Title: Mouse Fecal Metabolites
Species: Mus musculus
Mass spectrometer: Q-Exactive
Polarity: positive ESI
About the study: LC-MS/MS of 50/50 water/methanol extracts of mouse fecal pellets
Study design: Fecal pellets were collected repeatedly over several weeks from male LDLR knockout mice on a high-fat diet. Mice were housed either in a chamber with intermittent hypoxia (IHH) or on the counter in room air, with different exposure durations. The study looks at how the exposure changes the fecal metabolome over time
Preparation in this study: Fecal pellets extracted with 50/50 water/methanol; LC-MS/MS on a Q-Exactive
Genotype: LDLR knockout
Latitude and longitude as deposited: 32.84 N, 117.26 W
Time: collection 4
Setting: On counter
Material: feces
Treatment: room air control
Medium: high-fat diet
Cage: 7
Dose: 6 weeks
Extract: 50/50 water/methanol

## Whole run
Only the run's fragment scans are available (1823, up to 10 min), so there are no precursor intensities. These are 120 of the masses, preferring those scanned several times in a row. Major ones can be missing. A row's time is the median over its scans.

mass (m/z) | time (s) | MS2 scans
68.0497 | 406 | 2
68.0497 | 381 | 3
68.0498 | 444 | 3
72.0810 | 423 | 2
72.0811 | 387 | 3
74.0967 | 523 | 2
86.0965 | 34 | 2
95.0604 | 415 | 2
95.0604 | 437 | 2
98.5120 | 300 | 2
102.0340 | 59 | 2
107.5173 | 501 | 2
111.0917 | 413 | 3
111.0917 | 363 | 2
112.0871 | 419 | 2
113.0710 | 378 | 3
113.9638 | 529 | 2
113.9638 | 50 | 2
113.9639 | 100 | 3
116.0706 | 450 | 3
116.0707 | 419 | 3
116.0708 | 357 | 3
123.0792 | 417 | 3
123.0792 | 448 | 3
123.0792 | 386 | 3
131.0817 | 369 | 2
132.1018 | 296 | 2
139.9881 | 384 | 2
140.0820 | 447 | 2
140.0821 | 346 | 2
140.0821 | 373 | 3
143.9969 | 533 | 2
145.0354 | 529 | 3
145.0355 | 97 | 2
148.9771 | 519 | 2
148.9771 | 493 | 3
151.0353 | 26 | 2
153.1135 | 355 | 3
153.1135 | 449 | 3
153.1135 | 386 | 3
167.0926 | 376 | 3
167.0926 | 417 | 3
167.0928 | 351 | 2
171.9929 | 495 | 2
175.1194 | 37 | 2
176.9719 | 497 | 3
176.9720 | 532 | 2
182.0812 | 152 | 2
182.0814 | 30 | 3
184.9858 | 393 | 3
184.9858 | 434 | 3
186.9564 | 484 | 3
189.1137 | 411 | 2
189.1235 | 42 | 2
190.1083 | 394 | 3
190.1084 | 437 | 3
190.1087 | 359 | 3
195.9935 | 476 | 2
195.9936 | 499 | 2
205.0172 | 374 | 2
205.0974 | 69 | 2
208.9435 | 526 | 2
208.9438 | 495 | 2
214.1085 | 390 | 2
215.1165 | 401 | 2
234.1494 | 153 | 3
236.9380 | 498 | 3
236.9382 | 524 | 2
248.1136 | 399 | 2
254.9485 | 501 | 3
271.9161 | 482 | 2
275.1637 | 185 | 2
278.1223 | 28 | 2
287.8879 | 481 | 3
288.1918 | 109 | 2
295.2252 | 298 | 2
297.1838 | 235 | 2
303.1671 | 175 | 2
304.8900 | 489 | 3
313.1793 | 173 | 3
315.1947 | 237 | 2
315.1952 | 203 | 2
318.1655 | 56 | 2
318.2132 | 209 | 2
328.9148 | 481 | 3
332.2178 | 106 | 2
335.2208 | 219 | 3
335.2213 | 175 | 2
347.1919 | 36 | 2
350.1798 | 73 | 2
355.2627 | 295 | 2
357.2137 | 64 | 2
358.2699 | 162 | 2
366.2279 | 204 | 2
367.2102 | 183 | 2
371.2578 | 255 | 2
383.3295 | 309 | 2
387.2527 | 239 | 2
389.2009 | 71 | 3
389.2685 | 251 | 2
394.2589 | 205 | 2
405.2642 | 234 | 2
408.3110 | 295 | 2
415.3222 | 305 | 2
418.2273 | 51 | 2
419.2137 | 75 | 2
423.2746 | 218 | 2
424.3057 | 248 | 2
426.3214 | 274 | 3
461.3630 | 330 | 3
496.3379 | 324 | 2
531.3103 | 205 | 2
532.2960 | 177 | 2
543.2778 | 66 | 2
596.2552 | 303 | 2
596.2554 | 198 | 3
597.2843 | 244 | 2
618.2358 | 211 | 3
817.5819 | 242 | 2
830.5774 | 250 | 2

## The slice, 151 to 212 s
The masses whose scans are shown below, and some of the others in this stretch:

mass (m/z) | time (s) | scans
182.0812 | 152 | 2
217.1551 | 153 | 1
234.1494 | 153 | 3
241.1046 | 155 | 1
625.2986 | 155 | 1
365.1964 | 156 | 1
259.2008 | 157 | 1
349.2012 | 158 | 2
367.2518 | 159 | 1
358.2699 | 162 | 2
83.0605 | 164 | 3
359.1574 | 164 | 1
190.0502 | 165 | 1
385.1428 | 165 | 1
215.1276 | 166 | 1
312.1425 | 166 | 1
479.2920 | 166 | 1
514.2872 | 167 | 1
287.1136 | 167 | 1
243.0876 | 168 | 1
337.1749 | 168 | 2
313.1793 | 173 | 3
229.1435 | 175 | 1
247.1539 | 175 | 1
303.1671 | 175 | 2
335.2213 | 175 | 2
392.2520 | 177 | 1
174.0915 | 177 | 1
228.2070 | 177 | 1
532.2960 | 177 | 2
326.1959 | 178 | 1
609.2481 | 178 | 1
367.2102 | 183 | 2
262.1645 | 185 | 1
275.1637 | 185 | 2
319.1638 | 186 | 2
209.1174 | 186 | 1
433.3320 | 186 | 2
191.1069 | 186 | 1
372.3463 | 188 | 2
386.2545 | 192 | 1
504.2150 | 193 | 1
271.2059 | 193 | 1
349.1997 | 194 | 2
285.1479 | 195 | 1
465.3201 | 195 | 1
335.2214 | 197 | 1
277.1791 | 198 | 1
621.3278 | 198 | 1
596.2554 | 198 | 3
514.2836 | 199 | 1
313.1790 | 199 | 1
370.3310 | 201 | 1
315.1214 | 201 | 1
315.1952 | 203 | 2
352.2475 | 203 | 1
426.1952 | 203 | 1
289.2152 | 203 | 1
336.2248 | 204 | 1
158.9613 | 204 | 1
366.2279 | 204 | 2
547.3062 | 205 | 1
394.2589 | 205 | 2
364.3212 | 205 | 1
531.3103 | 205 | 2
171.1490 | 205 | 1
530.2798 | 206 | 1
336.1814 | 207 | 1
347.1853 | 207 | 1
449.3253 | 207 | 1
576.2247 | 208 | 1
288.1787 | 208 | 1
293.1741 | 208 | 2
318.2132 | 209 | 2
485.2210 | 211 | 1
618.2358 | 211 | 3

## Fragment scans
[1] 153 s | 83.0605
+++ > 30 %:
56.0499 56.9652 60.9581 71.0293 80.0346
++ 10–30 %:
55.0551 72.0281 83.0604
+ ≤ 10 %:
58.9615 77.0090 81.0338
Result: Ion formula C4H7N2+; adduct and structure open. A better scan would help confirm this. Much of the strong signal is not assigned to this ion.

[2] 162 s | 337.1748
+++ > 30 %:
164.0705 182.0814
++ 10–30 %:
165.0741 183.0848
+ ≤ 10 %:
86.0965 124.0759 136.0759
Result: Likely formula C17H24N2O5 ([M+H]+, ion C17H25N2O5+). A better scan would help confirm this. Estimated probability 0.79.
Peaks:
182.0814 C9H12NO3+
164.0705 C9H10NO2+
136.0759 C8H10NO+
124.0759 C7H10NO+
86.0965 C5H12N+

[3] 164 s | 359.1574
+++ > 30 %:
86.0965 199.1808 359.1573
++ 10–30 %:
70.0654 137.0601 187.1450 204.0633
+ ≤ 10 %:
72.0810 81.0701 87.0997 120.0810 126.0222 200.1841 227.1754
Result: Appears at about the same time as scan 2, and together they fit one molecule, C17H24N2O5, as [M+H]+ there and [M+Na]+ here. So this ion is probably C17H24N2NaO5+.
Peaks:
359.1573 C17H24N2NaO5+ precursor
204.0633 C9H11NNaO3+
137.0601 C8H9O2+
120.0810 C8H10N+
86.0965 C5H12N+
81.0701 C6H9+
72.0810 C4H10N+
70.0654 C4H8N+

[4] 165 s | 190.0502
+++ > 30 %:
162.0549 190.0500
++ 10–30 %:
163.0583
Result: Likely Kynurenic acid, O=C(O)c1cc(=O)c2ccccc2[nH]1 (C10H7NO3, [M+H]+). Estimated probability 0.79. Class: Quinolines and derivatives.
Possible structures for C10H7NO3 [M+H]+ (probability):
0.79 Kynurenic acid, O=C(O)c1cc(=O)c2ccccc2[nH]1
0.05 8-hydroxy-2-quinolinecarboxylic acid, O=C(O)c1ccc2cccc(O)c2n1
0.16 none of these
Peaks:
190.0500 C10H8NO3+ precursor
162.0549 C9H8NO2+ (loss of CO)

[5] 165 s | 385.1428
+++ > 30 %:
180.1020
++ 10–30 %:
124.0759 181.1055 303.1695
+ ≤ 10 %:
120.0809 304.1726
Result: Tentative formulas, best first: C17H25N2O6S+, score 0.29. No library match.

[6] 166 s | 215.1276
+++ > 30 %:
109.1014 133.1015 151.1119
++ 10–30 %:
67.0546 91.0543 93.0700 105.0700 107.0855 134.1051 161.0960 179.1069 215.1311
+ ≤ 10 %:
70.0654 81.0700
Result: A weak lead: FA 11:2;O2, C11H18O4, [M+H]+. Estimated probability 0.65.
Peaks:
179.1069 C11H15O2+ (loss of 2 H2O)
161.0960 C11H13O+ (loss of 3 H2O)
151.1119 C10H15O+ (loss of CH2O2 + H2O)
133.1015 C10H13+
109.1014 C8H13+
107.0855 C8H11+
105.0700 C8H9+
93.0700 C7H9+
91.0543 C7H7+
81.0700 C6H9+
67.0546 C5H7+

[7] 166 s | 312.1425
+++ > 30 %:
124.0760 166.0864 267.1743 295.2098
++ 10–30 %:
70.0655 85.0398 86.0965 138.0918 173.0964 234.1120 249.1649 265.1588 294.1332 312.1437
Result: Best ion formula, uncertain: C15H22NO6+. Estimated probability 0.87.
Possible structures for C15H21NO6 [M+H]+ (probability):
0.22 Domoic acid, CC(=CC=CC(C)C(=O)O)C1CNC(C(=O)O)C1CC(=O)O
0.78 none of these
Peaks:
312.1437 C15H22NO6+ precursor
294.1332 C15H20NO5+ (loss of H2O)
234.1120 C13H16NO3+ (loss of C2H6O3)
173.0964 C12H13O+
166.0864 C9H12NO2+
138.0918 C8H12NO+
124.0760 C7H10NO+
86.0965 C5H12N+
70.0655 C4H8N+

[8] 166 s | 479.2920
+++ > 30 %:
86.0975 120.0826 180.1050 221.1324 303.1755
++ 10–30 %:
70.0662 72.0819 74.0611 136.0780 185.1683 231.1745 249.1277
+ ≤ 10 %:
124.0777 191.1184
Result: Low-mass fragments fit 86.0975 C5H12N+, 74.0611 C3H8NO+, 72.0819 C4H10N+, 70.0662 C4H8N+. Possible markers: 86.0975 (leucine or isoleucine immonium), 70.0662 (proline immonium). Formula: undetermined. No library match.

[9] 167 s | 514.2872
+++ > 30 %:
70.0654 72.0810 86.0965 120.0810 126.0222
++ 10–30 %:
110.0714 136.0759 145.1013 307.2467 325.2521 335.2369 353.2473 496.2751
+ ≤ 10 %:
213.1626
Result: Best ion formula, uncertain: C26H44NO7S+. A better scan would help confirm this. Estimated probability 0.62.
Peaks:
496.2751 C26H42NO6S+ (loss of H2O)
353.2473 C24H33O2+
335.2369 C24H31O+
325.2521 C23H33O+
213.1626 C16H21+
145.1013 C11H13+
136.0759 C8H10NO+
126.0222 C2H8NO3S+
120.0810 C8H10N+
86.0965 C5H12N+
72.0810 C4H10N+
70.0654 C4H8N+

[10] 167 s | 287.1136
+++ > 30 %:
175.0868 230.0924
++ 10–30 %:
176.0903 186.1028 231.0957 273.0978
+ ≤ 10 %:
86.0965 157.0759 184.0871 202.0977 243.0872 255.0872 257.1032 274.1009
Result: Best ion formula, uncertain: C14H15N4O3+. Estimated probability 0.88.
Peaks:
273.0978 C13H13N4O3+ (loss of CH2)
257.1032 C13H13N4O2+ (loss of CH2O)
255.0872 C13H11N4O2+ (loss of CH4O)
230.0924 C12H12N3O2+ (loss of C2H3NO)
202.0977 C11H12N3O+ (loss of C3H3NO2)
186.1028 C11H12N3+
184.0871 C11H10N3+
175.0868 C10H11N2O+
157.0759 C10H9N2+

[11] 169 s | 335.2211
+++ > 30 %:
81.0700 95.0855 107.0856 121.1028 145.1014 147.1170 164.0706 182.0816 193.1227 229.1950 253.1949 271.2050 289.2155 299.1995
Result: Precursor loses 2 H2O to 299.1995, CH2O2 to 289.2155, CH2O2 + H2O to 271.2050. Low-mass fragments fit 147.1170 C11H15+, 145.1014 C11H13+, 107.0856 C8H11+, 95.0855 C7H11+, 81.0700 C6H9+. Formula: undetermined. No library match.

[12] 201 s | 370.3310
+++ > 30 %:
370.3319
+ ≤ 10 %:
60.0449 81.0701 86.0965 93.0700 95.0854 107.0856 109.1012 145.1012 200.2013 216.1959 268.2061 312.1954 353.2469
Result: Best ion formula, uncertain: C22H44NO3+. Estimated probability 0.80.
Peaks:
370.3319 C22H44NO3+ precursor
216.1959 C12H26NO2+
200.2013 C12H26NO+
145.1012 C11H13+
109.1012 C8H13+
107.0856 C8H11+
95.0854 C7H11+
93.0700 C7H9+
86.0965 C5H12N+
81.0701 C6H9+
60.0449 C2H6NO+

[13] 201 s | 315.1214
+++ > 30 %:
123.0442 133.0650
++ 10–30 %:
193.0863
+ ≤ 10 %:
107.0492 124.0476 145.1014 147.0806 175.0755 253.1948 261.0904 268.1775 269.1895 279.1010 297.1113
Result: Likely formula C18H18O5 ([M+H]+, ion C18H19O5+). Estimated probability 0.82. Class: Furanoid lignans.
Possible structures for C18H18O5 [M+H]+ (probability):
0.22 4-Hydroxyenterolactone, O=C1OCC(Cc2cccc(O)c2)C1Cc1ccc(O)c(O)c1
0.78 none of these
Peaks:
297.1113 C18H17O4+ (loss of H2O)
279.1010 C18H15O3+ (loss of 2 H2O)
261.0904 C18H13O2+ (loss of 3 H2O)
193.0863 C11H13O3+
175.0755 C11H11O2+
147.0806 C10H11O+
145.1014 C11H13+
133.0650 C9H9O+
123.0442 C7H7O2+
107.0492 C7H7O+

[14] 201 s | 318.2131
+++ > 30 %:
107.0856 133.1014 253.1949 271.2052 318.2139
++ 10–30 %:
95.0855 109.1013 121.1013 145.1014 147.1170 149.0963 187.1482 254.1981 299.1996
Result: Best ion formula, uncertain: C20H29O3+. What was isolated is the M+1 isotope of that ion. Estimated probability 0.80.

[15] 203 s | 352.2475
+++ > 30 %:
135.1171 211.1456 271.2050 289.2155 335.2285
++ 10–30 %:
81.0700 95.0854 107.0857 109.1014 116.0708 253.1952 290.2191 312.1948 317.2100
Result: Best ion formula, uncertain: C20H34NO4+. Estimated probability 0.58.
Peaks:
317.2100 C20H29O3+ (loss of H2O + NH3)
289.2155 C19H29O2+ (loss of CH5NO2)
271.2050 C19H27O+
253.1952 C19H25+
135.1171 C10H15+
109.1014 C8H13+
107.0857 C8H11+
95.0854 C7H11+
81.0700 C6H9+

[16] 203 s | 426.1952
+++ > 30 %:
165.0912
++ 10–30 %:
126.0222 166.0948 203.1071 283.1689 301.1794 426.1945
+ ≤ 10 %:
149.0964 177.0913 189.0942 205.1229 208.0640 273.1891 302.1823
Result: Likely formula C21H31NO6S ([M+H]+, ion C21H32NO6S+). Estimated probability 0.83.
Peaks:
426.1945 C21H32NO6S+ precursor
301.1794 C19H25O3+
283.1689 C19H23O2+
273.1891 C15H29O2S+
208.0640 C7H14NO4S+
205.1229 C13H17O2+
203.1071 C13H15O2+
189.0942 C9H17O2S+
177.0913 C11H13O2+
165.0912 C10H13O2+
149.0964 C10H13O+
126.0222 C2H8NO3S+

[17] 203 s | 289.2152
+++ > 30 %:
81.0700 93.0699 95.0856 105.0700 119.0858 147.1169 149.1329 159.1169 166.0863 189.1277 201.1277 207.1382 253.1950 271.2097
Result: Precursor loses 2 H2O to 253.1950. Low-mass fragments fit 159.1169 C12H15+, 149.1329 C11H17+, 147.1169 C11H15+, 119.0858 C9H11+, 105.0700 C8H9+, 95.0856 C7H11+, 93.0699 C7H9+, 81.0700 C6H9+. Formula: undetermined. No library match.

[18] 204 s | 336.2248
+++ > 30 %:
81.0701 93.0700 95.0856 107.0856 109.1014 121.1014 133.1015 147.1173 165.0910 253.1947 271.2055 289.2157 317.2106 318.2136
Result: Ion formula C20H31O4+; adduct and structure open. What was isolated is the M+1 isotope of that ion. Estimated probability 0.98.

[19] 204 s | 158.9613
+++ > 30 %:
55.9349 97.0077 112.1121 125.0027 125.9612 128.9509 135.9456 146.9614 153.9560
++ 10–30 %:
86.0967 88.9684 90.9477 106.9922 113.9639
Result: Likely inorganic or metal-containing ion. Estimated probability 0.80.

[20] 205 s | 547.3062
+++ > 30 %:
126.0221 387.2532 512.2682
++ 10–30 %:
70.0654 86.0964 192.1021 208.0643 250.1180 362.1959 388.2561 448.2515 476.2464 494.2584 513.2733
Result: Best ion formula, uncertain: C26H47N2O8S+. This ion alone may not settle the call. Estimated probability 0.59.
Peaks:
512.2682 C26H42NO7S+ (loss of H2O + NH3)
494.2584 C26H40NO6S+ (loss of 2 H2O + NH3)
476.2464 C26H38NO5S+
448.2515 C25H38NO4S+
387.2532 C24H35O4+
208.0643 C7H14NO4S+
192.1021 C11H14NO2+
126.0221 C2H8NO3S+
86.0964 C5H12N+
70.0654 C4H8N+

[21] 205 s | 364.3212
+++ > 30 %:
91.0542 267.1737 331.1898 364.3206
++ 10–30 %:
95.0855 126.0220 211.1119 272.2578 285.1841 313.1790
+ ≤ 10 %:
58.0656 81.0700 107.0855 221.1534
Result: Ion formula C23H42NO2+; adduct and structure open.

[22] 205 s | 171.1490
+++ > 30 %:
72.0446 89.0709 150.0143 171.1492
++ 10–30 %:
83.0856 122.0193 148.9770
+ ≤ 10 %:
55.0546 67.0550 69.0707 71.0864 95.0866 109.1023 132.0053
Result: [M+H]+ of C9H18N2O; best candidate, uncertain: 3-Cyclohexyl-1,1-dimethylurea, CN(C)C(=O)NC1CCCCC1. Estimated probability 0.62.
Possible structures for C9H18N2O [M+H]+ (probability):
0.62 3-Cyclohexyl-1,1-dimethylurea, CN(C)C(=O)NC1CCCCC1
0.38 none of these
Peaks:
171.1492 C9H19N2O+ precursor
109.1023 C8H13+ (loss of CH6N2O)
95.0866 C7H11+ (loss of C2H8N2O)
89.0709 C3H9N2O+ (loss of C6H10)
83.0856 C6H11+ (loss of C3H8N2O)
72.0446 C3H6NO+ (loss of C6H13N)
71.0864 C5H11+
69.0707 C5H9+
67.0550 C5H7+
55.0546 C4H7+

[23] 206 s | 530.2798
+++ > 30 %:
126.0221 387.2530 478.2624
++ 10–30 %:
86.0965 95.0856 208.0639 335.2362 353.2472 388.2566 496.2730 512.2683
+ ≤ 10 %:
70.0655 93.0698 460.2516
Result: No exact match. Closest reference: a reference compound, CC(CCC(=O)NCCS(=O)(=O)O)C1CCC2C3C=CC4CC(=O)CCC4(C)C3CC(O)C12C ([M+H]+ 496.2727), shifted by +34.0055 (+H2O2). 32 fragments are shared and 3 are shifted. Likely C26H43NO8S, observed as [M+H]+. Probably two hydroxyls across a double bond; the site is not known. Treat the relationship as a lead only.
Peaks:
512.2683 C26H42NO7S+ (loss of H2O)
387.2530 C24H35O4+
353.2472 C24H33O2+
335.2362 C24H31O+
208.0639 C7H14NO4S+
126.0221 C2H8NO3S+
95.0856 C7H11+
93.0698 C7H9+
86.0965 C5H12N+
70.0655 C4H8N+

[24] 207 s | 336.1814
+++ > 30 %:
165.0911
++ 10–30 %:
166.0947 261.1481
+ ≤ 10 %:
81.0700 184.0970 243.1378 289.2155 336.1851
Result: Ion formula C18H26NO5+; adduct and structure open. Estimated probability 1.00. Class: Carboxylic acids and derivatives.
Peaks:
261.1481 C16H21O3+ (loss of C2H5NO2)
184.0970 C9H14NO3+
165.0911 C10H13O2+
81.0700 C6H9+

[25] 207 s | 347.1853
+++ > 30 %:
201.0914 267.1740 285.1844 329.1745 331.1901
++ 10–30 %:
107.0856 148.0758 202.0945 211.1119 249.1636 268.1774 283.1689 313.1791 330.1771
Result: Ion formula C20H27O5+; adduct and structure open. Estimated probability 1.00.
Peaks:
329.1745 C20H25O4+ (loss of H2O)
285.1844 C19H25O2+ (loss of CH2O3)
283.1689 C19H23O2+ (loss of CH2O2 + H2O)
267.1740 C19H23O+ (loss of CH4O4)
249.1636 C19H21+
211.1119 C15H15O+
201.0914 C13H13O2+
107.0856 C8H11+

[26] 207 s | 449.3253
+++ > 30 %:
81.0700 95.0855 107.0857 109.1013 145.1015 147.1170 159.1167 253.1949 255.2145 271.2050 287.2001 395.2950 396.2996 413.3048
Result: Precursor loses 2 H2O to 413.3048, 3 H2O to 395.2950. Low-mass fragments fit 159.1167 C12H15+, 147.1170 C11H15+, 145.1015 C11H13+, 109.1013 C8H13+, 107.0857 C8H11+, 95.0855 C7H11+, 81.0700 C6H9+. Formula: undetermined. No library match.

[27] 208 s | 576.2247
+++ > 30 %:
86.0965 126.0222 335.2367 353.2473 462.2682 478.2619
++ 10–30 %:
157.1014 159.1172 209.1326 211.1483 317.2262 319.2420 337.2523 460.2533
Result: Ion formula C26H42NO9S2+; adduct and structure open. Estimated probability 0.99. Class: Steroids and steroid derivatives.
Peaks:
478.2619 C26H40NO5S+ (loss of H2O4S)
462.2682 C22H40NO9+
353.2473 C24H33O2+
337.2523 C24H33O+
335.2367 C24H31O+
319.2420 C24H31+
317.2262 C24H29+
211.1483 C16H19+
209.1326 C16H17+
159.1172 C12H15+
157.1014 C12H13+
126.0222 C2H8NO3S+
86.0965 C5H12N+

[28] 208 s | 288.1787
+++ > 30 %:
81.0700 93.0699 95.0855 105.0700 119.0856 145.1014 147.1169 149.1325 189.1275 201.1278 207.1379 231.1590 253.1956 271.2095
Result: Likely formula C14H25NO5 ([M+H]+, ion C14H26NO5+). Estimated probability 0.84.
Possible structures for C14H25NO5 [M+H]+ (probability):
0.15 O=C(O)CCCCCCCCCCC(=O)NCC(=O)O (in silico)
0.85 none of these
Peaks:
231.1590 C12H23O4+ (loss of C2H3NO)
207.1379 C13H19O2+
189.1275 C13H17O+
149.1325 C11H17+
147.1169 C11H15+
145.1014 C11H13+
119.0856 C9H11+
105.0700 C8H9+
95.0855 C7H11+
93.0699 C7H9+
81.0700 C6H9+

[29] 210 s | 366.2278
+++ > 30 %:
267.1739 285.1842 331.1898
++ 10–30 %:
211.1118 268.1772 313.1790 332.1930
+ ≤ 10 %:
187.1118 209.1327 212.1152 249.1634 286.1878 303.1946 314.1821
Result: Likely formula C20H28O5 ([M+NH4]+, ion C20H32NO5+). Estimated probability 0.95. Class: Prenol lipids.
Peaks:
331.1898 C20H27O4+ (loss of H2O + NH3)
313.1790 C20H25O3+ (loss of 2 H2O + NH3)
285.1842 C19H25O2+
267.1739 C19H23O+
249.1634 C19H21+

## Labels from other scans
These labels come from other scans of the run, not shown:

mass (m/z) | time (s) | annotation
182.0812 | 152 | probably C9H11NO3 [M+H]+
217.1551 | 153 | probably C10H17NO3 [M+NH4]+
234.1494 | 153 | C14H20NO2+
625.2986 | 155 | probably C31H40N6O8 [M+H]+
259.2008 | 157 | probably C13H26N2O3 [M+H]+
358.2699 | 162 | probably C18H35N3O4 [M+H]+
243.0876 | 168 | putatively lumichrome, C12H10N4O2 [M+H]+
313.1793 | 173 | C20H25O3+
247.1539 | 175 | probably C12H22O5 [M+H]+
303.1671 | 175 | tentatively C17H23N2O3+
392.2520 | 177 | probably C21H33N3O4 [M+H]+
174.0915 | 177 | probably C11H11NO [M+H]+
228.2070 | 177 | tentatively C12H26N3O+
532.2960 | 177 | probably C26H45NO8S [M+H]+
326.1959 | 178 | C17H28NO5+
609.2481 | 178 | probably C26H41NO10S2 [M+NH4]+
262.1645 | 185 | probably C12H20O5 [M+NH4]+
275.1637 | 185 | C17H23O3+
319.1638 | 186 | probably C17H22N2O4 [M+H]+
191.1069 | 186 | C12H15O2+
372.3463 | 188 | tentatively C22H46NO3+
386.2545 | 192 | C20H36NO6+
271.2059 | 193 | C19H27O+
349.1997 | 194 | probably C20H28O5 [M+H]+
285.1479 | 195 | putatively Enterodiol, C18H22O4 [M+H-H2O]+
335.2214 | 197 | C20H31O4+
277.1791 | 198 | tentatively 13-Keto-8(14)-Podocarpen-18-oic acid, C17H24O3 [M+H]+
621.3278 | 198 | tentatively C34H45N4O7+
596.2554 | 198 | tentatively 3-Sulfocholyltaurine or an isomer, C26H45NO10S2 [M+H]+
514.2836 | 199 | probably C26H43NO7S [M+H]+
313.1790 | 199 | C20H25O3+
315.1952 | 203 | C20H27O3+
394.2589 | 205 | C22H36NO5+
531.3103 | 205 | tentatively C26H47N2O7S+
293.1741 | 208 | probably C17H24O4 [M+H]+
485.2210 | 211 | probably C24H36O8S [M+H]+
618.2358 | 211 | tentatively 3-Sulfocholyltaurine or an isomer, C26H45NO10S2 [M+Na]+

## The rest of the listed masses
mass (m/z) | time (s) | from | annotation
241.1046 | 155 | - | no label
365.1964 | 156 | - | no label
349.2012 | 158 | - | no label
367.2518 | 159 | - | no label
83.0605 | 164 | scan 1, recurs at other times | probably C4H7N2+ (the spectrum may be mixed) (perhaps background, or a peak's tail)
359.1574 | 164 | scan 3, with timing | probably [M+Na]+ of the molecule that gives 337.1749 (C17H24N2O5)
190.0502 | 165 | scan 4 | likely Kynurenic acid, C10H7NO3 [M+H]+
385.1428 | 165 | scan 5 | no label
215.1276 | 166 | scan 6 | tentatively FA 11:2;O2, C11H18O4 [M+H]+
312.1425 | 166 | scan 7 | tentatively C15H22NO6+
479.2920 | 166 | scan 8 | no label
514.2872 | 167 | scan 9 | tentatively C26H44NO7S+
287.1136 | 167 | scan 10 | tentatively C14H15N4O3+
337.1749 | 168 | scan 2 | probably C17H24N2O5 [M+H]+
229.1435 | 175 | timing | probably [M+H-H2O]+ of the molecule that gives 247.1539 (C12H22O5)
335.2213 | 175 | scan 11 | no label
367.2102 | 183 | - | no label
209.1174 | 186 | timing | probably [M+H-2H2O]+ of the molecule that gives 262.1645 (C12H20O5)
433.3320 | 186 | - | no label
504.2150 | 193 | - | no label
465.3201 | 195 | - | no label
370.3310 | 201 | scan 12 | tentatively C22H44NO3+
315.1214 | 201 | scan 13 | probably C18H18O5 [M+H]+
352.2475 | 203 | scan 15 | tentatively C20H34NO4+
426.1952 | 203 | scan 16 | probably C21H31NO6S [M+H]+
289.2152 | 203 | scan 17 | no label
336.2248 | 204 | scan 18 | perhaps an isotope peak of C20H31O4+
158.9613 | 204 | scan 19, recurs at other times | probably an inorganic or metal-containing ion (perhaps background, or a peak's tail)
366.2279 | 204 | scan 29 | probably C20H28O5 [M+NH4]+
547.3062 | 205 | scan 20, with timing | probably [M+NH4]+ of the molecule that gives 530.2798 (C26H43NO8S)
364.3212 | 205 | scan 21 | probably C23H42NO2+
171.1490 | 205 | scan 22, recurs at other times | tentatively 3-Cyclohexyl-1,1-dimethylurea, C9H18N2O [M+H]+ (perhaps background, or a peak's tail)
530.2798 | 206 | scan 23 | probably C26H43NO8S [M+H]+
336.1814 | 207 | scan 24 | C18H26NO5+
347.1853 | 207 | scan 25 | C20H27O5+
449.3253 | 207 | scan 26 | no label
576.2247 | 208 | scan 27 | C26H42NO9S2+
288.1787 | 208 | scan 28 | probably C14H25NO5 [M+H]+
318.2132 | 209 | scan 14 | perhaps an isotope peak of C20H29O3+

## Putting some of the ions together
- At 168 s, 2 masses probably come from one molecule, C17H24N2O5: 337.1749 [M+H]+ and 359.1574 [M+Na]+.
- At 175 s, 2 masses probably come from one molecule, C12H22O5: 247.1539 [M+H]+ and 229.1435 [M+H-H2O]+.
- At 185 s, 2 masses probably come from one molecule, C12H20O5: 262.1645 [M+NH4]+ and 209.1174 [M+H-2H2O]+.
- At 206 s, 2 masses probably come from one molecule, C26H43NO8S: 530.2798 [M+H]+ and 547.3062 [M+NH4]+.